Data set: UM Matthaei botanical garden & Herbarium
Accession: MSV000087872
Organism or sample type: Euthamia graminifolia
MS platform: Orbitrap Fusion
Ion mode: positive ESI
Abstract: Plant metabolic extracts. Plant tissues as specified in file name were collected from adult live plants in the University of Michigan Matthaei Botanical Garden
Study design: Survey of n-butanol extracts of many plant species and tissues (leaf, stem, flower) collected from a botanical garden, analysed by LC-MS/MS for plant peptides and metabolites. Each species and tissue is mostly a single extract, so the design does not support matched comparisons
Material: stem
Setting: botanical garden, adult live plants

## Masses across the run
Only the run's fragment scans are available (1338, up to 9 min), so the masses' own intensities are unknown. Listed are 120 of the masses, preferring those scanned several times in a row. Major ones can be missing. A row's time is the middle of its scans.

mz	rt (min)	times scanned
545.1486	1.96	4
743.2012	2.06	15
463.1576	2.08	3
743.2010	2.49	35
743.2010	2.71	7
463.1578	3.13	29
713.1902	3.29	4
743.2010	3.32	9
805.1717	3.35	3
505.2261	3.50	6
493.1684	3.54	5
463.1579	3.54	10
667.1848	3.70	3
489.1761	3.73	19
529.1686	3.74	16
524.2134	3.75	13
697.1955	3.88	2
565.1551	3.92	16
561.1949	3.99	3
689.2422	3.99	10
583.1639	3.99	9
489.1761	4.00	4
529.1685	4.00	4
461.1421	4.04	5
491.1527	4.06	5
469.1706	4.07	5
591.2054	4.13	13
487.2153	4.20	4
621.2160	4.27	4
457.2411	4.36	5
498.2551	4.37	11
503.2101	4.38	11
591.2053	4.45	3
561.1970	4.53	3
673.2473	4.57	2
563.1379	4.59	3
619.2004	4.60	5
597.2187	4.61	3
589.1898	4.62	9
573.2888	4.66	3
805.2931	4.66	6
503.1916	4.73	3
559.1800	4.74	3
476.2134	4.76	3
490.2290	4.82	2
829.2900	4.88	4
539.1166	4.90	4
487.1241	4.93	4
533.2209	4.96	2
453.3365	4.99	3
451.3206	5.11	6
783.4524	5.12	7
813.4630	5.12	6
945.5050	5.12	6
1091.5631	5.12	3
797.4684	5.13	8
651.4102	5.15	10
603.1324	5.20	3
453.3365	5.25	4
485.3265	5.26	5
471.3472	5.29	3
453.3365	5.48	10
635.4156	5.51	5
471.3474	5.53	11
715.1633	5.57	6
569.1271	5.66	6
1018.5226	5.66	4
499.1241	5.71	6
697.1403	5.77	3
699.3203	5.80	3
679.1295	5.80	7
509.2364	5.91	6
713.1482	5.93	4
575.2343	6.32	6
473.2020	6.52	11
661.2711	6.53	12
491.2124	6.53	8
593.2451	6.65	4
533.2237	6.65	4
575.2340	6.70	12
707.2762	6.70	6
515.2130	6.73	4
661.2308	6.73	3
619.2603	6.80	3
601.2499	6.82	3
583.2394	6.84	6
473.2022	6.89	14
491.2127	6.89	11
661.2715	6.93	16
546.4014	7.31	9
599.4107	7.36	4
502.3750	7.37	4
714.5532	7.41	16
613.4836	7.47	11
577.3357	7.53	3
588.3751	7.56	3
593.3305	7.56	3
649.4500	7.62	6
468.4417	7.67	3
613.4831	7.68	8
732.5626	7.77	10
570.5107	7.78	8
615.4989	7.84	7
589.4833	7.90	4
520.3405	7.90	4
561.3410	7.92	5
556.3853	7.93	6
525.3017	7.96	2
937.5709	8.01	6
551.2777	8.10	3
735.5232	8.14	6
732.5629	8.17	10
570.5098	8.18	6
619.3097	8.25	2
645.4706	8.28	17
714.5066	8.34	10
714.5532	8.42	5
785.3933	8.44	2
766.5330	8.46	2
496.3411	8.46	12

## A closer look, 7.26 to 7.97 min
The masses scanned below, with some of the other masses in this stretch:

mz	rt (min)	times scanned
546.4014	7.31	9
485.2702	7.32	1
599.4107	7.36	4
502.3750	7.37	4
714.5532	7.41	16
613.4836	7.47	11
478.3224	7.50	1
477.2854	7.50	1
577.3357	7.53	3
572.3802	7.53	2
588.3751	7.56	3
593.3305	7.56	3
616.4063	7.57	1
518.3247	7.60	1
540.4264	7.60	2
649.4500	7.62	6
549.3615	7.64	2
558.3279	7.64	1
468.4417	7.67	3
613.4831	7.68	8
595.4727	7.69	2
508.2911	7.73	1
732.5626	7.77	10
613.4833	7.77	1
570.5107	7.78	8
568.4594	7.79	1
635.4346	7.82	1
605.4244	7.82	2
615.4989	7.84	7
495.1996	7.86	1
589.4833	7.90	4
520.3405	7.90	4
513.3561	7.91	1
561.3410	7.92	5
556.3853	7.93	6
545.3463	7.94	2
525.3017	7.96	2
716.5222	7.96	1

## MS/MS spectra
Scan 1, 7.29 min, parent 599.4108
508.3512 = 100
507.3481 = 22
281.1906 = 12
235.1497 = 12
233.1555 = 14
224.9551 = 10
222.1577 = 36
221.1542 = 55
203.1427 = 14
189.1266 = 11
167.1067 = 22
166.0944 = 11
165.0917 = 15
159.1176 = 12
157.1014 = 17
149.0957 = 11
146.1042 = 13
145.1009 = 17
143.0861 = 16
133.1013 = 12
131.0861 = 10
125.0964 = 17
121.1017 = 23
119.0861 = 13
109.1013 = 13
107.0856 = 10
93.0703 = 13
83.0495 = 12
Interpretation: Tentative composition C40H55O4+. A better scan would help confirm this.

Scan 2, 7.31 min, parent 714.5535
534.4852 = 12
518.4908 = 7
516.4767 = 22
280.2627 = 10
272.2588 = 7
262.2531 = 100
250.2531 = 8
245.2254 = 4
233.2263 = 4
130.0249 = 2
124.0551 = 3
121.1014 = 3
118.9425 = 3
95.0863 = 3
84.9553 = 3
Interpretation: Fragments: 272.2588 C16H34NO2+, 262.2531 C18H32N+, 250.2531 C17H32N+. A weak lead: HexCer 34:2;O3, C40H75NO9, [M+H]+.

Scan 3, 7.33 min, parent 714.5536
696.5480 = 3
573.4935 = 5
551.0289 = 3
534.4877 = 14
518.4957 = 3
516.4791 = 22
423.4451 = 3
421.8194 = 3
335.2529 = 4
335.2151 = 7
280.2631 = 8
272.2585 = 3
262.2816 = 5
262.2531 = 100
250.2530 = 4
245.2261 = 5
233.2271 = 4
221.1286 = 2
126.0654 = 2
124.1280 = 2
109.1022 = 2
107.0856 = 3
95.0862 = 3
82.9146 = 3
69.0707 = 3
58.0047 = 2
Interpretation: Assigned ions: 534.4877 C34H64NO3+, 516.4791 C34H62NO2+, 280.2631 C18H34NO+, 262.2531 C18H32N+. A weak lead: HexCer 34:2;O3, C40H75NO9, [M+H]+.

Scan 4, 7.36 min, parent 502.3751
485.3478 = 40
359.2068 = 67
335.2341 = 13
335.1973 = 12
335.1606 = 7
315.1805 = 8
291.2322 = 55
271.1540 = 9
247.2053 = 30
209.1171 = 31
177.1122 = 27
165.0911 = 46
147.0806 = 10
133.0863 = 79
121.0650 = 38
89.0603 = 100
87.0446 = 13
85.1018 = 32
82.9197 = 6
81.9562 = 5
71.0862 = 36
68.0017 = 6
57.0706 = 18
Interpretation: Precursor loses NH3 to 485.3478. Peaks explained: 485.3478 C27H49O7+, 359.2068 C18H31O7+, 165.0911 C10H13O2+, 121.0650 C8H9O+. C27H52NO7+; most likely C27H48O7 as [M+NH4]+. No structure assigned. Likely class: Benzene and substituted derivatives.
Chance of each structure for C27H48O7 [M+NH4]+: CCCCCCC(C)(C)c1ccc(OCCOCCOCCOCCOCCOCCO)cc1 0.21 | CCCCCCCCCc1ccc(OCCOCCOCCOCCOCCOCCO)cc1 0.14 | none of these 0.65

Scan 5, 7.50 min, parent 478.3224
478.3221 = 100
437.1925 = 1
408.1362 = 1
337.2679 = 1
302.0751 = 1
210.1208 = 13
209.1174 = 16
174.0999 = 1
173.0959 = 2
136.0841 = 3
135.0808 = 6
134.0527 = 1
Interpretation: Low-mass fragments fit 173.0959 C12H13O+, 135.0808 C9H11O+. No formula scored well. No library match.

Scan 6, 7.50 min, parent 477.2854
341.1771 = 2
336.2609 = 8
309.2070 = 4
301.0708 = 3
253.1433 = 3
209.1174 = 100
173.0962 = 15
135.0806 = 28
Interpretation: Assigned ions: 209.1174 C12H17O3+, 135.0806 C9H11O+. Likely CCCCOCCOCC(O)COc1ccc(C(C)(C)c2ccc(OCC(O)CO)cc2)cc1 (C27H40O7, [M+H]+). Likely class: Benzene and substituted derivatives.
Chance of each structure for C27H40O7 [M+H]+: CCCCOCCOCC(O)COc1ccc(C(C)(C)c2ccc(OCC(O)CO)cc2)cc1 0.72 | none of these 0.28

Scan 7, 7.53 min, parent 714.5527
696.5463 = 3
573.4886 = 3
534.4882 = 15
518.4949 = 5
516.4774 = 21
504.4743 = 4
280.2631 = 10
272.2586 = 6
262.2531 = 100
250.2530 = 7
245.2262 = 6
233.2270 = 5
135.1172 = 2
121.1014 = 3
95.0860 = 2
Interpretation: Precursor loses C6H12O6 to 534.4882. Fragment formulas: 534.4882 C34H64NO3+, 516.4774 C34H62NO2+, 262.2531 C18H32N+. A weak lead: HexCer 34:2;O3, C40H75NO9, [M+H]+.

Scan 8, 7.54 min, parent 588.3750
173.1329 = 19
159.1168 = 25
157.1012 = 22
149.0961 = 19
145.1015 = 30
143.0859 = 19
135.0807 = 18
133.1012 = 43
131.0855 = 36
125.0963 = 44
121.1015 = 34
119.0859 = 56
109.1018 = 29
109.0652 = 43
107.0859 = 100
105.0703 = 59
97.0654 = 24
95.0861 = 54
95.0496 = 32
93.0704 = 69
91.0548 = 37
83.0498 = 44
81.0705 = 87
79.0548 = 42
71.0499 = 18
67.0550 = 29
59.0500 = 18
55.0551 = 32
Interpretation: Peaks explained: 107.0859 C8H11+, 81.0705 C6H9+. C30H54NO10+; most likely C30H50O10 as [M+NH4]+. No structure assigned.

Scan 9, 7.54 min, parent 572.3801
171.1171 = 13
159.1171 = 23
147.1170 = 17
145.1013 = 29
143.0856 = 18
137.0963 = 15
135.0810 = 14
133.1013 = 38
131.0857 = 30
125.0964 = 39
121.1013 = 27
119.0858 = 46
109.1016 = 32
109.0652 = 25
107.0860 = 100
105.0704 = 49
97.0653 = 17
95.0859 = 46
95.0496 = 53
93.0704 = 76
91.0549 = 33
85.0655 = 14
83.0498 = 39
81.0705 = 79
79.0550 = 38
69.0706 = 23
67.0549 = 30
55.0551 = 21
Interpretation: Fragment formulas: 107.0860 C8H11+, 95.0496 C6H7O+, 93.0704 C7H9+, 81.0705 C6H9+. C30H54NO9+; most likely C30H50O9 as [M+NH4]+. No structure assigned.
Chance of each structure for C30H50O9 [M+NH4]+: CCC(O)C(C)C1OC1CC(C)(O)C=CC=C(C)C1OC(=O)CC(O)CCC(C)(O)C(OC(C)=O)CCC1C 0.09 | CCC(O)C(C)(O)C1OC1CC(C)C=CC=C(C)C1OC(=O)CC(O)CCC(C)(O)C(OC(C)=O)CCC1C 0.04 | CCC(O)C(C)C(O)C(O)CC(C)C=CC=C(C)C1OC(=O)CC(O)CCC(C)(O)C(OC(C)=O)C=CC1C 0.03 | none of these 0.84

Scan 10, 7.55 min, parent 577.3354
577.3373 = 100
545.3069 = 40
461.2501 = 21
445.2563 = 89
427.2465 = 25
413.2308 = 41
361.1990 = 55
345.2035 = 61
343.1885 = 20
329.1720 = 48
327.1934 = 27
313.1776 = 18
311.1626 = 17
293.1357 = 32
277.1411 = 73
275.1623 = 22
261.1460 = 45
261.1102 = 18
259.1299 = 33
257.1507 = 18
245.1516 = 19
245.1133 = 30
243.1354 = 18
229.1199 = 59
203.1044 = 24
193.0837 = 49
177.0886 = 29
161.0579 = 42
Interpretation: Comes out with scan 9, and the two masses fit one molecule, C30H50O9, as [M+NH4]+ there and [M+Na]+ here. The ion is then C30H50NaO9+.

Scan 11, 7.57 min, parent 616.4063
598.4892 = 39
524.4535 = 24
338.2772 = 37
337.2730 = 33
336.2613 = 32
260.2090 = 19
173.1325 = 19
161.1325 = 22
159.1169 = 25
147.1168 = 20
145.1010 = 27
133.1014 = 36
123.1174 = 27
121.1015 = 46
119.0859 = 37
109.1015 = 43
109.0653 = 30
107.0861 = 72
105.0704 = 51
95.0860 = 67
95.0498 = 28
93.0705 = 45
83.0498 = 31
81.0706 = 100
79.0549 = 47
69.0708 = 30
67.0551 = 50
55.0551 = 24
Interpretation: Low-mass fragments fit 121.1015 C9H13+, 107.0861 C8H11+, 105.0704 C8H9+, 95.0860 C7H11+, 79.0549 C6H7+. No formula scored well. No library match.

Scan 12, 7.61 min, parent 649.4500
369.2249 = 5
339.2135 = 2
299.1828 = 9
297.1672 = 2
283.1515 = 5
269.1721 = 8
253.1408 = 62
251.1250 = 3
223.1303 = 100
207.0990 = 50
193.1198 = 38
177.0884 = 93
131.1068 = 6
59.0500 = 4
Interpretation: Tentative composition C32H66NaO11+. This ion alone may not settle the call.

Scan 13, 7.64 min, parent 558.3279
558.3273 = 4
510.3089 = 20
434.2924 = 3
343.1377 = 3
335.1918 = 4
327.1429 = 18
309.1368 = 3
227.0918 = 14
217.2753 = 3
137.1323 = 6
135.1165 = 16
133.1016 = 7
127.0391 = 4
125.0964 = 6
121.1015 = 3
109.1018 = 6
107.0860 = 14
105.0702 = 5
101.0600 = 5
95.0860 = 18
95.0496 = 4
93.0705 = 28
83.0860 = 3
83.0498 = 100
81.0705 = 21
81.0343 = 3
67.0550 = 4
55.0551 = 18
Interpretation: Assigned ions: 93.0705 C7H9+, 83.0498 C5H7O+. C28H48NO10+; most likely C28H44O10 as [M+NH4]+. No structure assigned. Likely class: Saccharolipids.

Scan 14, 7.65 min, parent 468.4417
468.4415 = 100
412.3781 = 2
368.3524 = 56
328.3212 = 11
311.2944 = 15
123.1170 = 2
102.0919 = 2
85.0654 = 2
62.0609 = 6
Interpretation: Fragments: 368.3524 C23H46NO2+, 328.3212 C20H42NO2+, 311.2944 C20H39O2+, 123.1170 C9H15+, 102.0919 C5H12NO+, 62.0609 C2H8NO+. [M+H]+ of C29H57NO3; probably CCCCCCCCCCCCCCCCCC(=O)OCCN1C(C)(C)CC(O)CC1(C)C or a near isomer. Likely class: Fatty Acyls.

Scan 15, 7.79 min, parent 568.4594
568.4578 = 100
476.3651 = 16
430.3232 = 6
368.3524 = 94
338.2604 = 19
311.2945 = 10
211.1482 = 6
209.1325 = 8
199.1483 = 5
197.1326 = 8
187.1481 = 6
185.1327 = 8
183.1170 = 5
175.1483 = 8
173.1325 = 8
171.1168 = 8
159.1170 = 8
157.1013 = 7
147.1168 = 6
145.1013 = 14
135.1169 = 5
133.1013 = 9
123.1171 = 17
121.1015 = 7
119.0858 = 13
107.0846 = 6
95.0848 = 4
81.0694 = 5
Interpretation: C33H62NO6+; most likely C33H61NO6 as [M+H]+. No structure assigned. Likely class: Fatty Acyls. A better scan would help confirm this.
Chance of each structure for C33H61NO6 [M+H]+: CCCCCCCCCCCCCCCCCC(=O)OCCN1C(C)(C)CC(OC(=O)CCC(=O)O)CC1(C)C (in silico) 0.18 | none of these 0.82

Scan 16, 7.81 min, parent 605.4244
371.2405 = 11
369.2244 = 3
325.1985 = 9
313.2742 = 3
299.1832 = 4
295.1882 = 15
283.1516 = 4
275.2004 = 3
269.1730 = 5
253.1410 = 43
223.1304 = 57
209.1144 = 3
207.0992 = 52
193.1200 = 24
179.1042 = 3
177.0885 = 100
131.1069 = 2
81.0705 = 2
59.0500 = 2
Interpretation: [M+Na]+ of C30H62O10; a weak lead is Polidocanol, CCCCCCCCCCCCOCCOCCOCCOCCOCCOCCOCCOCCOCCO or something close to it. This ion alone may not settle the call.

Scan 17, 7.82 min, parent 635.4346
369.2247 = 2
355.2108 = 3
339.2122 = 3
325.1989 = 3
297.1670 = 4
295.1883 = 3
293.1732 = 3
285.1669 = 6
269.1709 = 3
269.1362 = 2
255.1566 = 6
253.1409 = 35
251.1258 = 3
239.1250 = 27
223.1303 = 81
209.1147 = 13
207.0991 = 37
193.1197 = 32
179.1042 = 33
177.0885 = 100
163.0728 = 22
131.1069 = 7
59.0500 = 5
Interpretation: Low-mass fragments fit 131.1069 C7H15O2+. Candidate ion formulas, none certain: C31H64NaO11+, score 0.10. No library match.

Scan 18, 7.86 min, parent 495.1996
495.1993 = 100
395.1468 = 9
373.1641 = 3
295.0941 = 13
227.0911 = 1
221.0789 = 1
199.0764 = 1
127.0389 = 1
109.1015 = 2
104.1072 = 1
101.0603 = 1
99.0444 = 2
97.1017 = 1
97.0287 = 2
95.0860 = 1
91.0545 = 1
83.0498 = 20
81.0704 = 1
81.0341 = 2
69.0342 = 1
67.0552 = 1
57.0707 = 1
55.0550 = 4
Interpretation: Peaks explained: 395.1468 C21H24NaO6+, 295.0941 C16H16NaO4+, 83.0498 C5H7O+, 55.0550 C4H7+. C26H32NaO8+; most likely C26H32O8 as [M+Na]+. No structure assigned.

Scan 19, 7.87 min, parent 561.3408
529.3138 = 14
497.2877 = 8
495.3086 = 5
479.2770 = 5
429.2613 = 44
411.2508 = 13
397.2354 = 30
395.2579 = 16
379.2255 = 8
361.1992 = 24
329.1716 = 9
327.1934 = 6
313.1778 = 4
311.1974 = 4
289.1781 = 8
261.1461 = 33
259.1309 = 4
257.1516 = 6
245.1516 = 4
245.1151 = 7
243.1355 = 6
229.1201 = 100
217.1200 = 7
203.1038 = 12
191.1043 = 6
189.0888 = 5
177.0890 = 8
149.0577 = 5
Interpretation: Precursor loses CH4O to 529.3138. C30H50NaO8+; most likely C30H50O8 as [M+Na]+. No structure assigned. This ion alone may not settle the call.

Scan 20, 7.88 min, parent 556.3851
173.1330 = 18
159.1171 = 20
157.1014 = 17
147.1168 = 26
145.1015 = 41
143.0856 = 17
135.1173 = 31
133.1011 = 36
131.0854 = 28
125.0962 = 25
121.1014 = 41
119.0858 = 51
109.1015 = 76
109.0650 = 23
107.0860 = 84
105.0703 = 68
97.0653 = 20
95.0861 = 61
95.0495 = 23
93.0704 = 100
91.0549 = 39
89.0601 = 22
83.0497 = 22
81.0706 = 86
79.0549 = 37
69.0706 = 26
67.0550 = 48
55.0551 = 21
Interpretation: Comes out with scan 19, and together they fit one molecule, C30H50O8, as [M+Na]+ there and [M+NH4]+ here. The ion is then C30H54NO8+.
Chance of each structure for C30H50O8 [M+NH4]+: CCC(O)C(C)C1OC1CC(C)C=CC=C(C)C1OC(=O)CC(O)CCC(C)(O)C(OC(C)=O)CCC1C 0.10 | 5-O-mycarosyltylactone, CCC1CC(C)C(=O)C=CC(C)=CC(C)C(CC)OC(=O)CC(O)C(C)C1OC1CC(C)(O)C(O)C(C)O1 0.04 | none of these 0.86

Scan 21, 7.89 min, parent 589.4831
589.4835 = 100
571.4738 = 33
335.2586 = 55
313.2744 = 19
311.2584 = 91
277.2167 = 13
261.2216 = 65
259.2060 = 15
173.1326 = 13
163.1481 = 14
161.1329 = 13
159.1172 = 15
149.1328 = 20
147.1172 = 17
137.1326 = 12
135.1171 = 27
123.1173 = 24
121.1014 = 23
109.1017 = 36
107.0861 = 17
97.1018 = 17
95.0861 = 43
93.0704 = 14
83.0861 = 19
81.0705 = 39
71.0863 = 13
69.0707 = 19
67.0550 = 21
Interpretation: Peaks explained: 335.2586 C21H35O3+, 311.2584 C19H35O3+, 261.2216 C18H29O+, 95.0861 C7H11+. Ion formula C37H65O5+; adduct and structure open. Likely class: Glycerolipids.

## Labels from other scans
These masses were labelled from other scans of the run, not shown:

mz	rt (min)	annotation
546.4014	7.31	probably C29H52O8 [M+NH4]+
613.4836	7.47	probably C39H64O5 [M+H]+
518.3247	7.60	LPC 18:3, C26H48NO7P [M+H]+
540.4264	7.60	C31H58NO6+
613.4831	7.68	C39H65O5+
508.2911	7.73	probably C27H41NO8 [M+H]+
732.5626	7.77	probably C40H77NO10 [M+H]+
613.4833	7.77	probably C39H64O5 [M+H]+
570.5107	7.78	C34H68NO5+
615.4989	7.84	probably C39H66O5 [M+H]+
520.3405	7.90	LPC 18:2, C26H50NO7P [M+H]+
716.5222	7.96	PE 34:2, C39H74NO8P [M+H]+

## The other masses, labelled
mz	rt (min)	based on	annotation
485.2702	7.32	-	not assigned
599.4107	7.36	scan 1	tentatively C40H55O4+
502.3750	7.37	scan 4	probably C27H48O7 [M+NH4]+
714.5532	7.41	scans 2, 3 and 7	tentatively HexCer 34:2;O3, C40H75NO9 [M+H]+
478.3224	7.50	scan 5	not assigned
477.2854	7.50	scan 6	likely CCCCOCCOCC(O)COc1ccc(C(C)(C)c2ccc(OCC(O)CO)cc2)cc1, C27H40O7 [M+H]+, usually a lab contaminant
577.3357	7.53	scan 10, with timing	probably [M+Na]+ of the molecule that gives 572.3802 (C30H50O9)
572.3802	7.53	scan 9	probably C30H50O9 [M+NH4]+
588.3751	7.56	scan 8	probably C30H50O10 [M+NH4]+
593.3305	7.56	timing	probably [M+Na]+ of the molecule that gives 588.3751 (C30H50O10)
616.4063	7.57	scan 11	not assigned
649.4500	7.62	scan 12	tentatively C32H66NaO11+
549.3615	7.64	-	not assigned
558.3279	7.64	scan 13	probably C28H44O10 [M+NH4]+
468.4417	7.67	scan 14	likely CCCCCCCCCCCCCCCCCC(=O)OCCN1C(C)(C)CC(O)CC1(C)C or an isomer, C29H57NO3 [M+H]+, usually a lab contaminant
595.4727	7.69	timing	probably [M+H-H2O]+ of the molecule that gives 613.4833 (C39H64O5)
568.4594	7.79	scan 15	probably C33H61NO6 [M+H]+
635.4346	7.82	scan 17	not assigned
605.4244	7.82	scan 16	tentatively Polidocanol or an isomer, C30H62O10 [M+Na]+, usually a lab contaminant
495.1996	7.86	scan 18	probably C26H32O8 [M+Na]+
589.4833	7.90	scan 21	C37H65O5+
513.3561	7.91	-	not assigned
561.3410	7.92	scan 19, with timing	probably [M+Na]+ of the molecule that gives 556.3853 (C30H50O8)
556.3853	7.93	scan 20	probably C30H50O8 [M+NH4]+
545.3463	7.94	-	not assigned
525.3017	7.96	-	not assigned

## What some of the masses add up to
- At 7.53 min, 2 masses probably come from one molecule, C30H50O9: 572.3802 [M+NH4]+ and 577.3357 [M+Na]+.
- At 7.56 min, 2 masses probably come from one molecule, C30H50O10: 588.3751 [M+NH4]+ and 593.3305 [M+Na]+.
- At 7.77 min, 2 masses probably come from one molecule, C39H64O5: 613.4833 [M+H]+ and 595.4727 [M+H-H2O]+.
- At 7.93 min, 2 masses probably come from one molecule, C30H50O8: 556.3853 [M+NH4]+ and 561.3410 [M+Na]+.